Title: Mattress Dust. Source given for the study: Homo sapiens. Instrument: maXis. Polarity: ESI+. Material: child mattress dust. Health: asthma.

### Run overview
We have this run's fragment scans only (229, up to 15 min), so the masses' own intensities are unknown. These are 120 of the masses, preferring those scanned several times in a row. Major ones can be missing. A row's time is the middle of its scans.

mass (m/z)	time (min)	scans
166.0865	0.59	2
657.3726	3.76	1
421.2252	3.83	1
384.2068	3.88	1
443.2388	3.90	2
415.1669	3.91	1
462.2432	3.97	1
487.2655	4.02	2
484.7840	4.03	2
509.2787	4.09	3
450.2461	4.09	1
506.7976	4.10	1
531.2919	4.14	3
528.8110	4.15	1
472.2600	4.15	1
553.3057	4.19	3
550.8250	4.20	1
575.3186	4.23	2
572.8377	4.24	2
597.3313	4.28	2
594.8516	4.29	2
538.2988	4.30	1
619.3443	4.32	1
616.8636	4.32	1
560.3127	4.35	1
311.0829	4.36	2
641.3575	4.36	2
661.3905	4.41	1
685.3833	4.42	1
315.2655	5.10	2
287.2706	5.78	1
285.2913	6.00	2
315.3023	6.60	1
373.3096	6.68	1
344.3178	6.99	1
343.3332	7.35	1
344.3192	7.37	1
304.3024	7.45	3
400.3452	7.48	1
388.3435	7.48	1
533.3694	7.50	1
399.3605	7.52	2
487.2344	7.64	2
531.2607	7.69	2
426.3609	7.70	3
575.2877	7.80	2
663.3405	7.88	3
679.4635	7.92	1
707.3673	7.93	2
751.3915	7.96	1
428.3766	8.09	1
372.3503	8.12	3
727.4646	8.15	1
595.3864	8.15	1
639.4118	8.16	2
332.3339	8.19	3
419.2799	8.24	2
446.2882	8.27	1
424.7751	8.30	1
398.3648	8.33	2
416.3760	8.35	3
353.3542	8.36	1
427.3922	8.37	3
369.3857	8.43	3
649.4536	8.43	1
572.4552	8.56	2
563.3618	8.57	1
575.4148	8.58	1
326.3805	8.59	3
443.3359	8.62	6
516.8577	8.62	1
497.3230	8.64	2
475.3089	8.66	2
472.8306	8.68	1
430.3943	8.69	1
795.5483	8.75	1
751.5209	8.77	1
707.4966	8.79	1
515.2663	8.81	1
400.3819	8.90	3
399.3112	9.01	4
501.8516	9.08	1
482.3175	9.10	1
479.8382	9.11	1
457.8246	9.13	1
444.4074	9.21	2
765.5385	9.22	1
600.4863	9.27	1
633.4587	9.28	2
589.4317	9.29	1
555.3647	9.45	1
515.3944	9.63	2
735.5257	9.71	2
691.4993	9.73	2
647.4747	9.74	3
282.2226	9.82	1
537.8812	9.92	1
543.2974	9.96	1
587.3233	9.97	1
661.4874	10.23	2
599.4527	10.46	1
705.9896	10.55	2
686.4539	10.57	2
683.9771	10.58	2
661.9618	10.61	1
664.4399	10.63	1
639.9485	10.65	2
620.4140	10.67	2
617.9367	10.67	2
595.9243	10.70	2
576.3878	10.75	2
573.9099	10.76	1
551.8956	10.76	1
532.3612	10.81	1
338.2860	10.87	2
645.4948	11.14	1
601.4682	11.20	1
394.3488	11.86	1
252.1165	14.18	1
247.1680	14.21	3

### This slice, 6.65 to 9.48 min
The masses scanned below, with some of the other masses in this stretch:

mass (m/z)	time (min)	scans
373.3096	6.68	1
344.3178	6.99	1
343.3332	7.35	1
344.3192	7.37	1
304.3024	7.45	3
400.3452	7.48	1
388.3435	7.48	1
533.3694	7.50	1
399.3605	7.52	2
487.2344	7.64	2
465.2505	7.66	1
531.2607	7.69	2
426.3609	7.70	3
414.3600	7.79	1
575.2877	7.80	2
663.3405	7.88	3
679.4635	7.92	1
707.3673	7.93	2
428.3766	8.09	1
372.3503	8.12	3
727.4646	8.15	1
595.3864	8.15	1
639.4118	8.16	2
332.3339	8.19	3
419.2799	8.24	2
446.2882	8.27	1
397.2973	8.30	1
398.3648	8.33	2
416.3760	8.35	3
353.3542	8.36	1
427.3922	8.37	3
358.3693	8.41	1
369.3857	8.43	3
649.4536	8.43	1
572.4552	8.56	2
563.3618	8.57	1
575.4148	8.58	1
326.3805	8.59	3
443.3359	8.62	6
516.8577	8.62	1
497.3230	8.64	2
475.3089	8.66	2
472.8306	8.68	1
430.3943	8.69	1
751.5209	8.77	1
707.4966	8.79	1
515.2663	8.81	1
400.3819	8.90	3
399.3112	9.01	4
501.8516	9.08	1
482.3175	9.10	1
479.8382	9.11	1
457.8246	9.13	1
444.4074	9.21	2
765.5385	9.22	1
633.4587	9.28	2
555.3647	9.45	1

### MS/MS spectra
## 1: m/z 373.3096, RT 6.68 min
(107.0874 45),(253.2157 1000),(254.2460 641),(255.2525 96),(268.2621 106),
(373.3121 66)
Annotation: [M+H]+ of C20H40N2O4; a weak lead is CCCCCCCCCCCCCC(=O)NCCN(CCO)CC(=O)O or something close to it. This scan alone may not settle the call. Confidence 0.70.
Peak assignments: 253.2157 C16H29O2+ loss of C4H12N2O2; 254.2460 C16H32NO+ loss of C4H9NO3; 268.2621 C17H34NO+ loss of C3H7NO3

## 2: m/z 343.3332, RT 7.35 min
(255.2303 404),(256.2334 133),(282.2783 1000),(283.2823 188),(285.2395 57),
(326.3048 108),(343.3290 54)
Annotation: Ion C20H43N2O2+, likely [M+H]+ of C20H42N2O2; structure open. Confidence 0.97.
Peak assignments: 255.2303 C16H31O2+ loss of C4H12N2; 282.2783 C18H36NO+ loss of C2H7NO; 326.3048 C20H40NO2+ loss of NH3; 343.3290 C20H43N2O2+ precursor

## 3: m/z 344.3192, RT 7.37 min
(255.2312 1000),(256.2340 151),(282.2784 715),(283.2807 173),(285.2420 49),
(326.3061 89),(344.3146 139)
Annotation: Best ion formula, uncertain: C20H42NO3+. Confidence 0.74.
Peak assignments: 255.2312 C16H31O2+ loss of C4H11NO; 282.2784 C18H36NO+ loss of C2H6O2; 285.2420 C17H33O3+ loss of C3H9N; 326.3061 C20H40NO2+ loss of H2O; 344.3146 C20H42NO3+ precursor

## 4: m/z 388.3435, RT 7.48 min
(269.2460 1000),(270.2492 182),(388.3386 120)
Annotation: Ion C22H46NO4+, likely [M]+ of C22H46NO4; structure open. Confidence 0.76.
Peak assignments: 269.2460 C17H33O2+ loss of C5H13NO2; 388.3386 C22H46NO4+ precursor
Chance of each structure for C22H46NO4 [M]+: CCCCCCCCCCCCCCC(=O)OCC[N+](C)(CCO)CCO (in silico), p=14%; CCCCCCCCCCCCCC(=O)OCCC[N+](C)(C)CC(O)CO (in silico), p=3%; CCCCCCCCCCCCCC(=O)OCCC[N+](C)(CCO)CCO (in silico), p=3%; other, p=80%

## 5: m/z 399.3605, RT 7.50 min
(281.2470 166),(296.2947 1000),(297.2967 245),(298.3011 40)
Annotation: [M+H]+ of C23H46N2O3; probably pendecamaine, CCCCCCCCCCCCCCCC(=O)NCCC[N+](C)(C)CC(=O)[O-] or a near isomer. Confidence 0.80.
Peak assignments: 281.2470 C18H33O2+ loss of C5H14N2O; 296.2947 C19H38NO+ loss of C4H9NO2

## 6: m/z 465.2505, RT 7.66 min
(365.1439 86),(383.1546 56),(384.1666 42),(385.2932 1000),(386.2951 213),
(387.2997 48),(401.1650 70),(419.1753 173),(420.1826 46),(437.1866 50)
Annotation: [M+Na]+ of C20H42O8S; a weak lead is CCCCCCCCCCCCOCCOCCOCCOCCOS(=O)(=O)O or something close to it. Confidence 0.66.
Peak assignments: 385.2932 C20H42NaO5+ loss of SO3

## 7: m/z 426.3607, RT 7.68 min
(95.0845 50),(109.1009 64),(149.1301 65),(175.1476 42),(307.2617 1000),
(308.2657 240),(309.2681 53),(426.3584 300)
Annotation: Formula candidates: C25H48NO4+ 0.21.

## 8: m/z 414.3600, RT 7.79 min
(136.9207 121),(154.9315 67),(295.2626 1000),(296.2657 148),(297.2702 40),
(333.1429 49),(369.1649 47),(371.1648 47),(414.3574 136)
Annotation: Best ion formula, uncertain: C24H48NO4+. This scan alone may not settle the call. Confidence 0.71.
Peak assignments: 295.2626 C19H35O2+ loss of C5H13NO2; 414.3574 C24H48NO4+ precursor

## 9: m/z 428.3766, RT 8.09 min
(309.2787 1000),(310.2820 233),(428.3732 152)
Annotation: [M]+ of C25H50NO4; a weak lead is CCCCCCCCC=CCCCCCCCC(=O)OCC[N+](C)(CCO)CCO or something close to it. Confidence 0.59.
Peak assignments: 309.2787 C20H37O2+ loss of C5H13NO2; 428.3732 C25H50NO4+ precursor

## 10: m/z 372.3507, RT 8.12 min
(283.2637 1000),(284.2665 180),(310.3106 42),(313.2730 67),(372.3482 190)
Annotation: [M]+ of C22H46NO3; a weak lead is 2-hexadecanoyloxyethyl-(2-hydroxyethyl)-dimethylazanium, CCCCCCCCCCCCCCCC(=O)OCC[N+](C)(C)CCO or something close to it. Confidence 0.63. Likely class: Organonitrogen compounds.
Peak assignments: 283.2637 C18H35O2+ loss of C4H11NO; 310.3106 C20H40NO+ loss of C2H6O2; 313.2730 C19H37O3+ loss of C3H9N; 372.3482 C22H46NO3+ precursor

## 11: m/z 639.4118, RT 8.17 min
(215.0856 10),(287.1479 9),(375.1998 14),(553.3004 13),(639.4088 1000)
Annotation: Best ion formula, uncertain: C35H59O10+. Confidence 0.83.
Peak assignments: 215.0856 C17H11+; 287.1479 C14H23O6+; 375.1998 C18H31O8+; 553.3004 C29H45O10+ loss of C6H14; 639.4088 C35H59O10+ precursor
Chance of each structure for C35H58O10 [M+H]+: CCCCCCC1C(=O)OC(C)C(O)C=CC=CC=CC=CC=C(C)C(O)CC(O)CC(O)CC(O)CC(O)CC(O)CC1O, p=40%; other, p=60%

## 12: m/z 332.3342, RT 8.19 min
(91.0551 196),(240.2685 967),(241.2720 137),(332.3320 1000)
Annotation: [M]+ of C23H42N; a weak lead is dodecyl-[(4-ethylphenyl)methyl]-dimethylazanium, CCCCCCCCCCCC[N+](C)(C)Cc1ccc(CC)cc1 or something close to it. This scan alone may not settle the call. Confidence 0.52.
Peak assignments: 91.0551 C7H7+; 240.2685 C16H34N+ loss of C7H8; 332.3320 C23H42N+ precursor

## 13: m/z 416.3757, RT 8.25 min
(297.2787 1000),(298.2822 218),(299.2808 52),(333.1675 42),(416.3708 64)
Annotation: Best ion formula, uncertain: C24H50NO4+. Confidence 0.75.
Peak assignments: 297.2787 C19H37O2+ loss of C5H13NO2; 416.3708 C24H50NO4+ precursor
Chance of each structure for C24H50NO4 [M]+: CCCCCCCCCCCCCCCCC(=O)OCC[N+](C)(CCO)CCO (in silico), p=11%; other, p=89%

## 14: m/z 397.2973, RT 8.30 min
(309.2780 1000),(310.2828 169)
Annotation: Best ion formula, uncertain: C23H41O5+. Confidence 0.65.
Peak assignments: 309.2780 C20H37O2+ loss of C3H4O3
Chance of each structure for C23H40O5 [M+H]+: nonoxynol 4, CCCCCCCCCc1ccc(OCCOCCOCCOCCO)cc1, p=50%; other, p=50%

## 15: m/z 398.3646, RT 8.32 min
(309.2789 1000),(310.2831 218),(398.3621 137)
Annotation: [M]+ of C24H48NO3; a weak lead is CCCCCCCCC=CCCCCCCCC(=O)OCC[N+](C)(C)CCO or something close to it. Confidence 0.58. Likely class: Fatty Acyls.
Peak assignments: 309.2789 C20H37O2+ loss of C4H11NO; 398.3621 C24H48NO3+ precursor

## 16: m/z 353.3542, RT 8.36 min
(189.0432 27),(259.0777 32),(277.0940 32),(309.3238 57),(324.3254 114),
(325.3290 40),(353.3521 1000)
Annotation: The ion is C22H45N2O+. This scan alone may not settle the call. Confidence 0.93.
Peak assignments: 309.3238 C20H41N2+ loss of C2H4O; 324.3254 C21H42NO+ loss of CH3N; 353.3521 C22H45N2O+ precursor

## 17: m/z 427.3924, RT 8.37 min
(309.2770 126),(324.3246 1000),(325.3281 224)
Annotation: [M+H]+ of C25H50N2O3; a weak lead is carboxymethyl-dimethyl-[3-(octadecanoylamino)propyl]azanium, CCCCCCCCCCCCCCCCCC(=O)NCCC[N+](C)(C)CC(=O)[O-] or something close to it. Confidence 0.65.
Peak assignments: 309.2770 C20H37O2+ loss of C5H14N2O; 324.3246 C21H42NO+ loss of C4H9NO2

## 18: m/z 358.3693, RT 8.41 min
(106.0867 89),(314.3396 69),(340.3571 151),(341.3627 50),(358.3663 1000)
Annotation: Best ion formula, uncertain: C22H48NO2+. Confidence 0.80.
Peak assignments: 106.0867 C4H12NO2+; 314.3396 C20H44NO+ loss of C2H4O; 340.3571 C22H46NO+ loss of H2O; 358.3663 C22H48NO2+ precursor

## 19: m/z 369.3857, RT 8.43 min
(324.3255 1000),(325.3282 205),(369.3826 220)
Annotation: [M+H]+ of C23H48N2O; probably Stearamidopropyl dimethylamine, CCCCCCCCCCCCCCCCCC(=O)NCCCN(C)C or a near isomer. Confidence 0.80. Likely class: Fatty Acyls.
Peak assignments: 324.3255 C21H42NO+ loss of C2H7N; 369.3826 C23H49N2O+ precursor

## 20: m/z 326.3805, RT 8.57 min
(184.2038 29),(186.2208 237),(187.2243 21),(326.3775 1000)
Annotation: [M]+ of C22H48N; probably Didecyl-dimethylammonium, CCCCCCCCCC[N+](C)(C)CCCCCCCCCC or a near isomer. Confidence 0.79. Likely class: Organonitrogen compounds. This scan alone may not settle the call.
Peak assignments: 184.2038 C12H26N+ loss of C10H22; 186.2208 C12H28N+ loss of C10H20; 326.3775 C22H48N+ precursor

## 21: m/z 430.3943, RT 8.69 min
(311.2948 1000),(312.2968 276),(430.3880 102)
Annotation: [M]+ of C25H52NO4; a weak lead is bis(2-hydroxyethyl)-methyl-(2-octadecanoyloxyethyl)azanium, CCCCCCCCCCCCCCCCCC(=O)OCC[N+](C)(CCO)CCO or something close to it. Confidence 0.62.
Peak assignments: 311.2948 C20H39O2+ loss of C5H13NO2; 430.3880 C25H52NO4+ precursor

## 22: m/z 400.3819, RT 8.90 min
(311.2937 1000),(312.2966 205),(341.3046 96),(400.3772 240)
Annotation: [M]+ of C24H50NO3; a weak lead is 2-hydroxyethyl-dimethyl-(2-octadecanoyloxyethyl)azanium, CCCCCCCCCCCCCCCCCC(=O)OCC[N+](C)(C)CCO or something close to it. Confidence 0.59.
Peak assignments: 311.2937 C20H39O2+ loss of C4H11NO; 341.3046 C21H41O3+ loss of C3H9N; 400.3772 C24H50NO3+ precursor

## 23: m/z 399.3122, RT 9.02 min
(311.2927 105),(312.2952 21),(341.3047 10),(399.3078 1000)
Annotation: Ion C21H44NaO5+, likely [M+Na]+ of C21H44O5; structure open. Another ion of the same compound would help confirm this. Confidence 0.77.
Peak assignments: 311.2927 C20H39O2+; 341.3047 C21H41O3+; 399.3078 C21H44NaO5+ precursor

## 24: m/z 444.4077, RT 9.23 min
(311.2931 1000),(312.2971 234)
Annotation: Best ion formula, uncertain: C26H54NO4+. Confidence 0.68.
Peak assignments: 311.2931 C20H39O2+ loss of C6H15NO2
Chance of each structure for C26H54NO4 [M]+: CCCCCCCCCCCCCCCCCC(=O)OCC[N+](C)(C)CCOCCO (in silico), p=11%; other, p=89%

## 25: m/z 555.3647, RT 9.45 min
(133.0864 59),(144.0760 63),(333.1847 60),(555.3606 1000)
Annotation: The ion is C32H52NaO6+. This scan alone may not settle the call.

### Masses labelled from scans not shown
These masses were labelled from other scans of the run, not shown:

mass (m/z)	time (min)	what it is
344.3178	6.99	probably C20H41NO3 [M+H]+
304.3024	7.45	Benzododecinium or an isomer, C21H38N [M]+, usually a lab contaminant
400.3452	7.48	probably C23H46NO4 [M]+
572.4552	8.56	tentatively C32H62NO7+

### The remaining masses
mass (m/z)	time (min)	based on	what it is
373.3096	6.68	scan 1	tentatively CCCCCCCCCCCCCC(=O)NCCN(CCO)CC(=O)O or an isomer, C20H40N2O4 [M+H]+, usually a lab contaminant
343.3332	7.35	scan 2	probably C20H42N2O2 [M+H]+
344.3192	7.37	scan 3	tentatively C20H42NO3+
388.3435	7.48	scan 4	probably C22H46NO4 [M]+
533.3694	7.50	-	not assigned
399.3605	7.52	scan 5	likely pendecamaine or an isomer, C23H46N2O3 [M+H]+, usually a lab contaminant
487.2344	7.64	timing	probably [M+2Na-H]+ of the molecule that gives 465.2505 (tentatively CCCCCCCCCCCCOCCOCCOCCOCCOS(=O)(=O)O or an isomer), usually a lab contaminant
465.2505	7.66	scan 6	tentatively CCCCCCCCCCCCOCCOCCOCCOCCOS(=O)(=O)O or an isomer, C20H42O8S [M+Na]+, usually a lab contaminant
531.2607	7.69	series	likely an ethoxylated polymer, in a series 44.026 Da apart in neutral mass
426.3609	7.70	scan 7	not assigned
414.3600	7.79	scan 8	tentatively C24H48NO4+
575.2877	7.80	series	likely an ethoxylated polymer, in a series 44.026 Da apart in neutral mass
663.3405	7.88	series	likely an ethoxylated polymer, in a series 44.026 Da apart in neutral mass
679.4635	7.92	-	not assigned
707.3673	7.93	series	likely an ethoxylated polymer, in a series 44.026 Da apart in neutral mass
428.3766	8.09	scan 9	tentatively CCCCCCCCC=CCCCCCCCC(=O)OCC[N+](C)(CCO)CCO or an isomer, C25H50NO4 [M]+, usually a lab contaminant
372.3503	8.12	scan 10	tentatively 2-hexadecanoyloxyethyl-(2-hydroxyethyl)-dimethylazanium or an isomer, C22H46NO3 [M]+
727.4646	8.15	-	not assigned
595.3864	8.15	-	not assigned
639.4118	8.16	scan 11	tentatively C35H59O10+
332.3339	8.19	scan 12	tentatively dodecyl-[(4-ethylphenyl)methyl]-dimethylazanium or an isomer, C23H42N [M]+, usually a lab contaminant
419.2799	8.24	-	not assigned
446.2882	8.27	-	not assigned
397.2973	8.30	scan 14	tentatively C23H41O5+
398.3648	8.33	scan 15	tentatively CCCCCCCCC=CCCCCCCCC(=O)OCC[N+](C)(C)CCO or an isomer, C24H48NO3 [M]+, usually a lab contaminant
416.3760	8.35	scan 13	tentatively C24H50NO4+
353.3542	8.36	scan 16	probably C22H45N2O+
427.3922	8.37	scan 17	tentatively carboxymethyl-dimethyl-[3-(octadecanoylamino)propyl]azanium or an isomer, C25H50N2O3 [M+H]+, usually a lab contaminant
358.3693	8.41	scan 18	tentatively C22H48NO2+
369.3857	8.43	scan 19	likely Stearamidopropyl dimethylamine or an isomer, C23H48N2O [M+H]+, usually a lab contaminant
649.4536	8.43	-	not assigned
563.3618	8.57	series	likely an ethoxylated polymer, in a series 44.026 Da apart in neutral mass
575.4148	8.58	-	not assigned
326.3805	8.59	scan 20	likely Didecyl-dimethylammonium or an isomer, C22H48N [M]+, usually a lab contaminant
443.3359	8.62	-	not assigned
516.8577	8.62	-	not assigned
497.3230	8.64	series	likely an ethoxylated polymer, in a series 44.026 Da apart in neutral mass
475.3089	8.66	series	likely an ethoxylated polymer, in a series 44.026 Da apart in neutral mass
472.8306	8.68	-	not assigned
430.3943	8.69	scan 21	tentatively bis(2-hydroxyethyl)-methyl-(2-octadecanoyloxyethyl)azanium or an isomer, C25H52NO4 [M]+, usually a lab contaminant
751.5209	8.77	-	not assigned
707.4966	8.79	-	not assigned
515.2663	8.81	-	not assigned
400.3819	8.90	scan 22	tentatively 2-hydroxyethyl-dimethyl-(2-octadecanoyloxyethyl)azanium or an isomer, C24H50NO3 [M]+, usually a lab contaminant
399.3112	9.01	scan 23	probably C21H44O5 [M+Na]+
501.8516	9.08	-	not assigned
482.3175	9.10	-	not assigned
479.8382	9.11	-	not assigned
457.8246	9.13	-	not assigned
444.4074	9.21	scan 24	tentatively C26H54NO4+
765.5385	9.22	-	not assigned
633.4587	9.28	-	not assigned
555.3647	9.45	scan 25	probably C32H52NaO6+

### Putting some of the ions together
- At 7.66 min, 2 masses probably come from one molecule, tentatively CCCCCCCCCCCCOCCOCCOCCOCCOS(=O)(=O)O or an isomer (C20H42O8S), usually a lab contaminant: 465.2505 [M+Na]+ and 487.2344 [M+2Na-H]+.